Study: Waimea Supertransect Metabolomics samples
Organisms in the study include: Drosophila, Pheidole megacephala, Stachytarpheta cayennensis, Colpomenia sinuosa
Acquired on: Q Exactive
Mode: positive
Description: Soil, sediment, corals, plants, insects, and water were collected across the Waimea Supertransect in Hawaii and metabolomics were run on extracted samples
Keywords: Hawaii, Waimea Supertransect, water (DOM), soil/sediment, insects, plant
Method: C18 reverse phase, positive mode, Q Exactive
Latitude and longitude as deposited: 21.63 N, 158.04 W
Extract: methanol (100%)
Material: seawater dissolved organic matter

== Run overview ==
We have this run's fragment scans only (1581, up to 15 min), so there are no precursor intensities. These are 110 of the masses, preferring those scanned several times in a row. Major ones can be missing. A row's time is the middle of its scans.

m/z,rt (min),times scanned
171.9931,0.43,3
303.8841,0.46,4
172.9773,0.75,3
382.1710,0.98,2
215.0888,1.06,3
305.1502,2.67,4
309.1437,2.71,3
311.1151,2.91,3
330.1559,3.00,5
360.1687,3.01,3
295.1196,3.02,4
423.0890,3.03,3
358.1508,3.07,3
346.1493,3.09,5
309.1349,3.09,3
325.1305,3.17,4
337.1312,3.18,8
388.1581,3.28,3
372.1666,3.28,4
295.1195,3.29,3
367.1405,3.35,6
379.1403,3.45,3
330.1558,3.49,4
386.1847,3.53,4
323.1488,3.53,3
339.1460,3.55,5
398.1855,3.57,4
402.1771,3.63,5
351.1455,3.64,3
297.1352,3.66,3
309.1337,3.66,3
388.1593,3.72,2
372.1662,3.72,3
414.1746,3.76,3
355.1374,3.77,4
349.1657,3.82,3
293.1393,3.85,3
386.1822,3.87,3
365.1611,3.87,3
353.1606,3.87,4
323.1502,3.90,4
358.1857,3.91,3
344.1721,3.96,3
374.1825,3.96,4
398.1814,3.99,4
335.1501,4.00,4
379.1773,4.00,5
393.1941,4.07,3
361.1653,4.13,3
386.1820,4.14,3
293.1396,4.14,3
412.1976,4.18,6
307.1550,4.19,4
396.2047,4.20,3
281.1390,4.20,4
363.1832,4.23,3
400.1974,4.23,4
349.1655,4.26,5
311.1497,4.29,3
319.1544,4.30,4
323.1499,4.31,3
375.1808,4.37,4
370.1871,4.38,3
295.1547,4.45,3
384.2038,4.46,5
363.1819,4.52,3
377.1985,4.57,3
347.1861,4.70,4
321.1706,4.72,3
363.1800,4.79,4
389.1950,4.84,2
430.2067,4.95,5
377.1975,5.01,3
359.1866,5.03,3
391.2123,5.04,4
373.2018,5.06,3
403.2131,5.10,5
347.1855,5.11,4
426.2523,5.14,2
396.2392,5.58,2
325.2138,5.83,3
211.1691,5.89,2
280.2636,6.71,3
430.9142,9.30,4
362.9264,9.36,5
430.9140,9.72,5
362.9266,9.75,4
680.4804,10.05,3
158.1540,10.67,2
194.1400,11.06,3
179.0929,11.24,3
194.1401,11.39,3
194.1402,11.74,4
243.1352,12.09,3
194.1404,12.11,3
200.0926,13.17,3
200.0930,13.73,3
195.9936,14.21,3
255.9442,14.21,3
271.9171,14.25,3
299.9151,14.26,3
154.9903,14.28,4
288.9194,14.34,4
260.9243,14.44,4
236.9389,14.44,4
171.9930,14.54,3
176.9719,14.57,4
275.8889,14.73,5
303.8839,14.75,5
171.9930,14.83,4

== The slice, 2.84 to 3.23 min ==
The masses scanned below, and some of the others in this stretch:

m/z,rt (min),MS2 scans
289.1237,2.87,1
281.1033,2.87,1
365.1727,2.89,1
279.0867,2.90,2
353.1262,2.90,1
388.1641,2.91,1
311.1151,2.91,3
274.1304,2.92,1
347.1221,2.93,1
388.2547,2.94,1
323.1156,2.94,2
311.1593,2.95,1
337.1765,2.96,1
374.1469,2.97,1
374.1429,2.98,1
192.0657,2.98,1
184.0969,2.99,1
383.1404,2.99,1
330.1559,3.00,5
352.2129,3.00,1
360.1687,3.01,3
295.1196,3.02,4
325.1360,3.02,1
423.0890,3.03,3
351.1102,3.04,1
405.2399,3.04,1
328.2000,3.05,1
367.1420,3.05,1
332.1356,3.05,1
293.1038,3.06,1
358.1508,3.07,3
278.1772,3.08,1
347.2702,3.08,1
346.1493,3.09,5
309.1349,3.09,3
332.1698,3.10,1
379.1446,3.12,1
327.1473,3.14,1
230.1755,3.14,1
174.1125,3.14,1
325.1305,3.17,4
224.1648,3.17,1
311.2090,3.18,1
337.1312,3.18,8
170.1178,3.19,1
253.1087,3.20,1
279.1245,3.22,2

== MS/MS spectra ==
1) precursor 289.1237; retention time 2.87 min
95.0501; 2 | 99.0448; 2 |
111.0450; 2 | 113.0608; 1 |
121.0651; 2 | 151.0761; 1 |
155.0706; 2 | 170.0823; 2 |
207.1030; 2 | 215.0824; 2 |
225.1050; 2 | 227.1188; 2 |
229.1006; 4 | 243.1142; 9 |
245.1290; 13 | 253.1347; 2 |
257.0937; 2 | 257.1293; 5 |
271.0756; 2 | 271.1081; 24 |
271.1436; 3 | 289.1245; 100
Small ions: 170.0823 C8H12NO3+, 113.0608 C6H9O2+, 111.0450 C6H7O2+, 99.0448 C5H7O2+, 95.0501 C6H7O+. Formula: undetermined. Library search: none.

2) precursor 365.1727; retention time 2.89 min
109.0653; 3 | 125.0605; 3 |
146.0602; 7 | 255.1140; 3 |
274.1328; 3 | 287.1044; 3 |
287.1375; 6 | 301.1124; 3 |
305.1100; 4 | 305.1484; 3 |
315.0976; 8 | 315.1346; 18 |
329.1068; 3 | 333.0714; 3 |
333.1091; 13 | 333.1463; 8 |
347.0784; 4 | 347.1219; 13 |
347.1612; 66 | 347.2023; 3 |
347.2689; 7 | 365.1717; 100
Tentative composition C18H25N2O6+. A better scan would help confirm this. (p = 0.82).
Peak formulas, by exact mass: 109.0653 C7H9O+ | 125.0605 C7H9O2+ | 146.0602 C9H8NO+ | 255.1140 C15H15N2O2+ | 287.1044 C15H15N2O4+ | 315.1346 C17H19N2O4+ | 333.1463 C17H21N2O5+ (loss of CH4O) | 347.1612 C18H23N2O5+ (loss of H2O) | 365.1717 C18H25N2O6+ precursor

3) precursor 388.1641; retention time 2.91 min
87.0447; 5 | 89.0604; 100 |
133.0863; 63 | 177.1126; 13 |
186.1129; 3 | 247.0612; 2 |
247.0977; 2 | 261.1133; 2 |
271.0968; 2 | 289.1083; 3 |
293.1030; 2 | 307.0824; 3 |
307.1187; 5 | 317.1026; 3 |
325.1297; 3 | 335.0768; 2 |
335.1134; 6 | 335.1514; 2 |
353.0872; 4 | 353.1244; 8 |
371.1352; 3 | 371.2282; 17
Small ions: 89.0604 C4H9O2+, 87.0447 C4H7O2+. Formula: undetermined. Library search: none.

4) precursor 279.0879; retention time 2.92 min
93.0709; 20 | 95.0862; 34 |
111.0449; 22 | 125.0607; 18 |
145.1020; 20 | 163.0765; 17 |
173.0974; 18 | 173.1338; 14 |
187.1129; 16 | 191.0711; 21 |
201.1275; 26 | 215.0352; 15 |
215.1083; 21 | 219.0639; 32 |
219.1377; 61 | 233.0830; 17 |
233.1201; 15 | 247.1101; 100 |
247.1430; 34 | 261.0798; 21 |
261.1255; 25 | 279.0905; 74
Mass differences fit CH2O2 to 233.0830. Small ions: 145.1020 C11H13+, 125.0607 C7H9O2+, 111.0449 C6H7O2+, 95.0862 C7H11+, 93.0709 C7H9+. Formula: undetermined. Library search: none.

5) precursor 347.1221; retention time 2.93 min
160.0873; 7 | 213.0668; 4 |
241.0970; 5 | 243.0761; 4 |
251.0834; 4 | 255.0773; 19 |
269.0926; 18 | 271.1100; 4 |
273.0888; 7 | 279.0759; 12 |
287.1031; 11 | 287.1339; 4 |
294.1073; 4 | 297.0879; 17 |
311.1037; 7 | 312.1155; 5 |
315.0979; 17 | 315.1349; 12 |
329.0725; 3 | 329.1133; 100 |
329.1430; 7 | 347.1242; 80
Tentative composition C17H19N2O6+. (p = 0.71).
Peak formulas, by exact mass: 251.0834 C15H11N2O2+ | 255.0773 C14H11N2O3+ (loss of C3H8O3) | 269.0926 C15H13N2O3+ (loss of C2H6O3) | 273.0888 C14H13N2O4+ (loss of C3H6O2) | 279.0759 C13H13NO6+• | 287.1031 C15H15N2O4+ (loss of C2H4O2) | 297.0879 C16H13N2O4+ | 311.1037 C17H15N2O4+ (loss of 2 H2O) | 315.0979 C16H15N2O5+ (loss of CH4O) | 329.1133 C17H17N2O5+ (loss of H2O) | 347.1242 C17H19N2O6+ precursor

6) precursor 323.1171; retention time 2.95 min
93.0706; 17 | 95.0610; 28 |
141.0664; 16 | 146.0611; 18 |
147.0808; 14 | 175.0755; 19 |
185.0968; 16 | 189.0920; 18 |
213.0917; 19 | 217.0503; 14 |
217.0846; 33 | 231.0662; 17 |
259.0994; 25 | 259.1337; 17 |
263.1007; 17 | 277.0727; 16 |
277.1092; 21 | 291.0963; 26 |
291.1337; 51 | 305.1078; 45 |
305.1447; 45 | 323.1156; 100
Mass differences fit H2O to 305.1078. Small ions: 141.0664 C6H9N2O2+, 95.0610 C5H7N2+, 93.0706 C7H9+. Formula: undetermined. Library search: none.

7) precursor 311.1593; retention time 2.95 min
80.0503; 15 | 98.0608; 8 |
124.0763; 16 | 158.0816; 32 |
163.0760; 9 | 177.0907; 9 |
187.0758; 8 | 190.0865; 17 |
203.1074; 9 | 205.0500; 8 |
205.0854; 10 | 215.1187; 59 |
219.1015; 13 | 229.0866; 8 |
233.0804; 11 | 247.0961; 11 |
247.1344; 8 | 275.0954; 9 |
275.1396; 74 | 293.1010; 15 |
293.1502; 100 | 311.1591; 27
Likely formula C15H22N2O5 ([M+H]+, ion C15H23N2O5+). (p = 0.78).
Peak formulas, by exact mass: 80.0503 C5H6N+ | 98.0608 C5H8NO+ | 124.0763 C7H10NO+ (loss of C8H13NO4) | 158.0816 C7H12NO3+ (loss of C8H11NO2) | 163.0760 C10H11O2+ (loss of C5H12N2O3) | 187.0758 C12H11O2+ | 190.0865 C11H12NO2+ (loss of C4H11NO3) | 203.1074 C13H15O2+ (loss of C2H8N2O3) | 215.1187 C13H15N2O+ | 219.1015 C13H15O3+ (loss of C2H8N2O2) | 229.0866 C14H13O3+ | 275.1396 C15H19N2O3+ (loss of 2 H2O) | 293.1502 C15H21N2O4+ (loss of H2O) | 311.1591 C15H23N2O5+ precursor

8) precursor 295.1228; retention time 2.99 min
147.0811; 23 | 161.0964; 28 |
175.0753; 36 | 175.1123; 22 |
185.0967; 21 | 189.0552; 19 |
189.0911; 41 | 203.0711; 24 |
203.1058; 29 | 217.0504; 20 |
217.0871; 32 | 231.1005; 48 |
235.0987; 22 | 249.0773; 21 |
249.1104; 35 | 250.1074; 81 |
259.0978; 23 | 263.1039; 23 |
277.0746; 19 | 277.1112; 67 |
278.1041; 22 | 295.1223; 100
Formula: undetermined. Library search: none.

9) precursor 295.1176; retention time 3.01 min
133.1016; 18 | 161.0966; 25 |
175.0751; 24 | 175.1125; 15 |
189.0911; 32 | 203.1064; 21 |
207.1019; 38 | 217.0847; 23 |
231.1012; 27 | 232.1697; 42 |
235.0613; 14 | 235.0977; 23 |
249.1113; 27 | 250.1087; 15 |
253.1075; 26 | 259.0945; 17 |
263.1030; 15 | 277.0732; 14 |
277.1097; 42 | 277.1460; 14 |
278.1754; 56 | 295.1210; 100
Mass differences fit C2H2O to 253.1075, C2H4O2 to 235.0977. Small ions: 133.1016 C10H13+. Formula: undetermined. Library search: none.

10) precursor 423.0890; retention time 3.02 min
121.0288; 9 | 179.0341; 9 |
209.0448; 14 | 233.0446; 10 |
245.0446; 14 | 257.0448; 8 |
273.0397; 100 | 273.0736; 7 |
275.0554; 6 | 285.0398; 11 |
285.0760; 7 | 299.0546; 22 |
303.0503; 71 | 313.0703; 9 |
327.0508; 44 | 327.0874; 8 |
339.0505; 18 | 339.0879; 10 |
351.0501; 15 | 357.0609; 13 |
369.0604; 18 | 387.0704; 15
Mass differences fit 2 H2O to 387.0704. Ranked ion formulas (unconfirmed): C17H20NaO11+ 0.44. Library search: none.

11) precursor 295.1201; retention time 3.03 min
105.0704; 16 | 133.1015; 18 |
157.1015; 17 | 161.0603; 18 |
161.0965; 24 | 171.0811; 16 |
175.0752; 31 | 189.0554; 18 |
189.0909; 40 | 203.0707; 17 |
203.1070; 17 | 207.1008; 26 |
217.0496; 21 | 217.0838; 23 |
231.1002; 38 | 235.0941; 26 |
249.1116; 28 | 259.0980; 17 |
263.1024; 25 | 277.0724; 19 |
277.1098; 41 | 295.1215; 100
Likely calcium adduct ion: CaC12H24O4Na+. (p = 0.55)

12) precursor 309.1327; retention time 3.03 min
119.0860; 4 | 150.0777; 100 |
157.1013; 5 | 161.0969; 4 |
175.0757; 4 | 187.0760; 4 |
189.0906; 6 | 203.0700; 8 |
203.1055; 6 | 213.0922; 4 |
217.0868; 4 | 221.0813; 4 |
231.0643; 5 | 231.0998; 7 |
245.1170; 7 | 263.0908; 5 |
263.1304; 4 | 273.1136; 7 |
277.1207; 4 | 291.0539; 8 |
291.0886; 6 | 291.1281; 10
Composition C16H21O6+; not identified further. A better scan would help confirm this. Much of the strong signal is not assigned to this ion.

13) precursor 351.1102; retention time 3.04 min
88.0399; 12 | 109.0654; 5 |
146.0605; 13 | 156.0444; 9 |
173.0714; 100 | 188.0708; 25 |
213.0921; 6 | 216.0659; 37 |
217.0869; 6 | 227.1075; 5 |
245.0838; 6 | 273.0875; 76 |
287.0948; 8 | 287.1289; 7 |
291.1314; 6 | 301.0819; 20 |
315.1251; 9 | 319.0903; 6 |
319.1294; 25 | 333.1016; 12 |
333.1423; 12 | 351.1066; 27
Likely calcium adduct ion: CaC14H21N3O5+. (p = 0.55)

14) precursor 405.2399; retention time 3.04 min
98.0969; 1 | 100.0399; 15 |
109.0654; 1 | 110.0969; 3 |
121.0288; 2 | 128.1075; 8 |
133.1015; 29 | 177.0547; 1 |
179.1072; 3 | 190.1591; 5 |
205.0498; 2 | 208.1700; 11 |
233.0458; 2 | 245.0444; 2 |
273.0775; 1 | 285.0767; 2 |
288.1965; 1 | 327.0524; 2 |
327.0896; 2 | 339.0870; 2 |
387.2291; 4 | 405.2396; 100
Tentative composition C22H33N2O5+. (p = 0.65).
Peak formulas, by exact mass: 98.0969 C6H12N+ | 100.0399 C4H6NO2+ | 109.0654 C7H9O+ | 110.0969 C7H12N+ | 121.0288 C7H5O2+ | 128.1075 C7H14NO+ | 133.1015 C10H13+ | 177.0547 C10H9O3+ | 179.1072 C11H15O2+ | 190.1591 C13H20N+ | 205.0498 C11H9O4+ | 208.1700 C13H22NO+ (loss of C9H11NO4) | 233.0458 C12H9O5+ (loss of C10H24N2) | 288.1965 C18H26NO2+ (loss of C4H7NO3) | 387.2291 C22H31N2O4+ (loss of H2O) | 405.2396 C22H33N2O5+ precursor

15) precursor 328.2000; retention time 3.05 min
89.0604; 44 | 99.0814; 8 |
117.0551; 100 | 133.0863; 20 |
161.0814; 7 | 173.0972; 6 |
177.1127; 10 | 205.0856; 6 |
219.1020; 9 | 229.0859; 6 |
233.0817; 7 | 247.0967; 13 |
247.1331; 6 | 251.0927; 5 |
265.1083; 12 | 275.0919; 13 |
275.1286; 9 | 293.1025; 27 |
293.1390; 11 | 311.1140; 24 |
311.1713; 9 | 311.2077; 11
Small ions: 117.0551 C5H9O3+, 99.0814 C6H11O+, 89.0604 C4H9O2+. Formula: undetermined. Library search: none.

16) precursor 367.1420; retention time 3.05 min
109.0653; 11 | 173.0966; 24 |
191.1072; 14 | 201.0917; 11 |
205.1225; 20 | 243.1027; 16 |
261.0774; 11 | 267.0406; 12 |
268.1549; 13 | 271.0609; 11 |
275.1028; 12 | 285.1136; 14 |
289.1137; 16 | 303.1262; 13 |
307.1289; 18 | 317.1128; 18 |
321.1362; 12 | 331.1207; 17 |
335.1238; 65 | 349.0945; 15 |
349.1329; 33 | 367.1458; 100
Mass differences fit H2O to 349.1329, CH2O2 + H2O to 303.1262. Small ions: 109.0653 C7H9O+. Formula: undetermined. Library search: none.

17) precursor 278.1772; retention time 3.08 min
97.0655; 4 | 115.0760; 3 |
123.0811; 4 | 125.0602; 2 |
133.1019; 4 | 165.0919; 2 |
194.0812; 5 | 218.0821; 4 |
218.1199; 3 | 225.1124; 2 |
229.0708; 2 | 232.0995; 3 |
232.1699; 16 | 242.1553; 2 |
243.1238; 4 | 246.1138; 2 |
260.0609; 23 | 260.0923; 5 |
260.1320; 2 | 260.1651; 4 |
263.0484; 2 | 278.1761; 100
Small ions: 133.1019 C10H13+, 125.0602 C7H9O2+, 123.0811 C8H11O+, 115.0760 C6H11O2+, 97.0655 C6H9O+. Formula: undetermined. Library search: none.

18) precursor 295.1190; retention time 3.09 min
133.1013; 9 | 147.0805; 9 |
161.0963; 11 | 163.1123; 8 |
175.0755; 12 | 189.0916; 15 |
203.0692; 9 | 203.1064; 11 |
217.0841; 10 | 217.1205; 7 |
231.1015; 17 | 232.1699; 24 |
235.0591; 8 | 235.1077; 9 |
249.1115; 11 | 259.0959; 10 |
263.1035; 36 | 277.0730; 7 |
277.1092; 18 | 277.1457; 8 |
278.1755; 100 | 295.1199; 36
Tentative composition C15H19O6+.

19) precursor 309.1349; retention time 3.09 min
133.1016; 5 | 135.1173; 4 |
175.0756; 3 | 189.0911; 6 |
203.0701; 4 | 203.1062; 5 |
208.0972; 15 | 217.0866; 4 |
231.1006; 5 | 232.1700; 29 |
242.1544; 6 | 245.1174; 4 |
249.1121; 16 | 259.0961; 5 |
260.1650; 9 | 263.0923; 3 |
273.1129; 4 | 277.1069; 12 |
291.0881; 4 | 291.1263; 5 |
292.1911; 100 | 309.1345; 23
Tentative composition C16H21O6+. Much of the strong signal is not assigned to this ion.

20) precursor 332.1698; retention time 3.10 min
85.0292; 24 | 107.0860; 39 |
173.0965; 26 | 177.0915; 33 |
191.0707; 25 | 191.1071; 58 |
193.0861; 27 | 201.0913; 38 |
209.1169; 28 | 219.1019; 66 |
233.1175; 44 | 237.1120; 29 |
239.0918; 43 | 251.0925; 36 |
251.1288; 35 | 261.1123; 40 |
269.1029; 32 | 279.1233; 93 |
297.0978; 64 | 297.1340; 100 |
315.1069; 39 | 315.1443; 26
Likely formula C15H22O7 ([M+NH4]+, ion C15H26NO7+). (p = 0.84).
Peak formulas, by exact mass: 85.0292 C4H5O2+ | 107.0860 C8H11+ | 173.0965 C12H13O+ | 177.0915 C11H13O2+ | 191.1071 C12H15O2+ | 201.0913 C13H13O2+ | 219.1019 C13H15O3+ | 233.1175 C14H17O3+ | 239.0918 C12H15O5+ | 251.0925 C13H15O5+ | 251.1288 C14H19O4+ | 261.1123 C15H17O4+ | 269.1029 C13H17O6+ | 279.1233 C15H19O5+ (loss of 2 H2O + NH3) | 297.1340 C15H21O6+ (loss of H2O + NH3) | 315.1443 C15H23O7+ (loss of NH3)

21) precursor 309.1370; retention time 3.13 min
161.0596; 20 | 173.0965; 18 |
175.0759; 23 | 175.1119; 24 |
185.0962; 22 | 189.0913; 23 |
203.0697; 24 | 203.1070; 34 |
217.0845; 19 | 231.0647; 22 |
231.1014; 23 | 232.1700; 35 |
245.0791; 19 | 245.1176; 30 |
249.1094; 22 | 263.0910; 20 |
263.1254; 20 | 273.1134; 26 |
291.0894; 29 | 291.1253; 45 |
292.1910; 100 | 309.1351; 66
Likely calcium adduct ion: CaC13H26O4Na+. (p = 0.55)

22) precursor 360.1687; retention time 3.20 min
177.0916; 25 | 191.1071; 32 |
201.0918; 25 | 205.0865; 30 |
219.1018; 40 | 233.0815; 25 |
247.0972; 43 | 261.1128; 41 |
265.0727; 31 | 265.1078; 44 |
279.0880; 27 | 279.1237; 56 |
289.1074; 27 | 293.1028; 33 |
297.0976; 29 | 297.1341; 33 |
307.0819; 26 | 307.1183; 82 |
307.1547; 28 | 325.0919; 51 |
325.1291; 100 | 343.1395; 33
Formula: undetermined. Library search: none.

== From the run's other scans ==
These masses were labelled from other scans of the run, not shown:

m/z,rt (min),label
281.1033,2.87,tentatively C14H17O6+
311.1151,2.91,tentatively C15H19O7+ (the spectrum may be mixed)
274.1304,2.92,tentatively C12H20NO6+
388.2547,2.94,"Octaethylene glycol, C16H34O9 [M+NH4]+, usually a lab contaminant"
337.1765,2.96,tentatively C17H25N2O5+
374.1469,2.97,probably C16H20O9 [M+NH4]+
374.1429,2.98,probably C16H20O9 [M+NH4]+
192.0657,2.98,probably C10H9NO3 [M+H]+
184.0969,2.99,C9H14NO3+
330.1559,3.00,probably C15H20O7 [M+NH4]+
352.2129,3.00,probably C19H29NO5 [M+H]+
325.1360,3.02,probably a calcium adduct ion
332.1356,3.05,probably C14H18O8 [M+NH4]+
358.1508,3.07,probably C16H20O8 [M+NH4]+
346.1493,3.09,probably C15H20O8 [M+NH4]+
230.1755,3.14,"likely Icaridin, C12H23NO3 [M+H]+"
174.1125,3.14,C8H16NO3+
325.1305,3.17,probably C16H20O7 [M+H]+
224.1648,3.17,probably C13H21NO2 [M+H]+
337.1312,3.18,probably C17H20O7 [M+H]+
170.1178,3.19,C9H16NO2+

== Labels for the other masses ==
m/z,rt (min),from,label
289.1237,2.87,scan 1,unlabelled
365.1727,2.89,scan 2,tentatively C18H25N2O6+
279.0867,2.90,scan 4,unlabelled
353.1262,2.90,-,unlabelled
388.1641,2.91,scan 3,unlabelled
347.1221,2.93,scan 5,tentatively C17H19N2O6+
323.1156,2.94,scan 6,unlabelled
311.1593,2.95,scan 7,probably C15H22N2O5 [M+H]+
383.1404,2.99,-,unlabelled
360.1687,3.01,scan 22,unlabelled
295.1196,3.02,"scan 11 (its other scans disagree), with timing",probably [M+H-H2O]+ of the molecule that gives 330.1559 (C15H20O7)
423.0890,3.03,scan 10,unlabelled
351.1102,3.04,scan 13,probably a calcium adduct ion
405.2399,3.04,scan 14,tentatively C22H33N2O5+
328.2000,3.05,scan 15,unlabelled
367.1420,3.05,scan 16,unlabelled
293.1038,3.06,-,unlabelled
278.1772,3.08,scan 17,unlabelled
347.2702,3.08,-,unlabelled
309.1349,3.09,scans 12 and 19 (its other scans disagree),probably C16H21O6+ (the spectrum may be mixed)
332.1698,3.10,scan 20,probably C15H22O7 [M+NH4]+
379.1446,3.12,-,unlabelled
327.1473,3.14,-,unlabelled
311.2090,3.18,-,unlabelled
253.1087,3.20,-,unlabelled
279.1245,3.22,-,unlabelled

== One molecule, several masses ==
- At 3.00 min, 2 masses probably come from one molecule, C15H20O7: 330.1559 [M+NH4]+ and 295.1196 [M+H-H2O]+.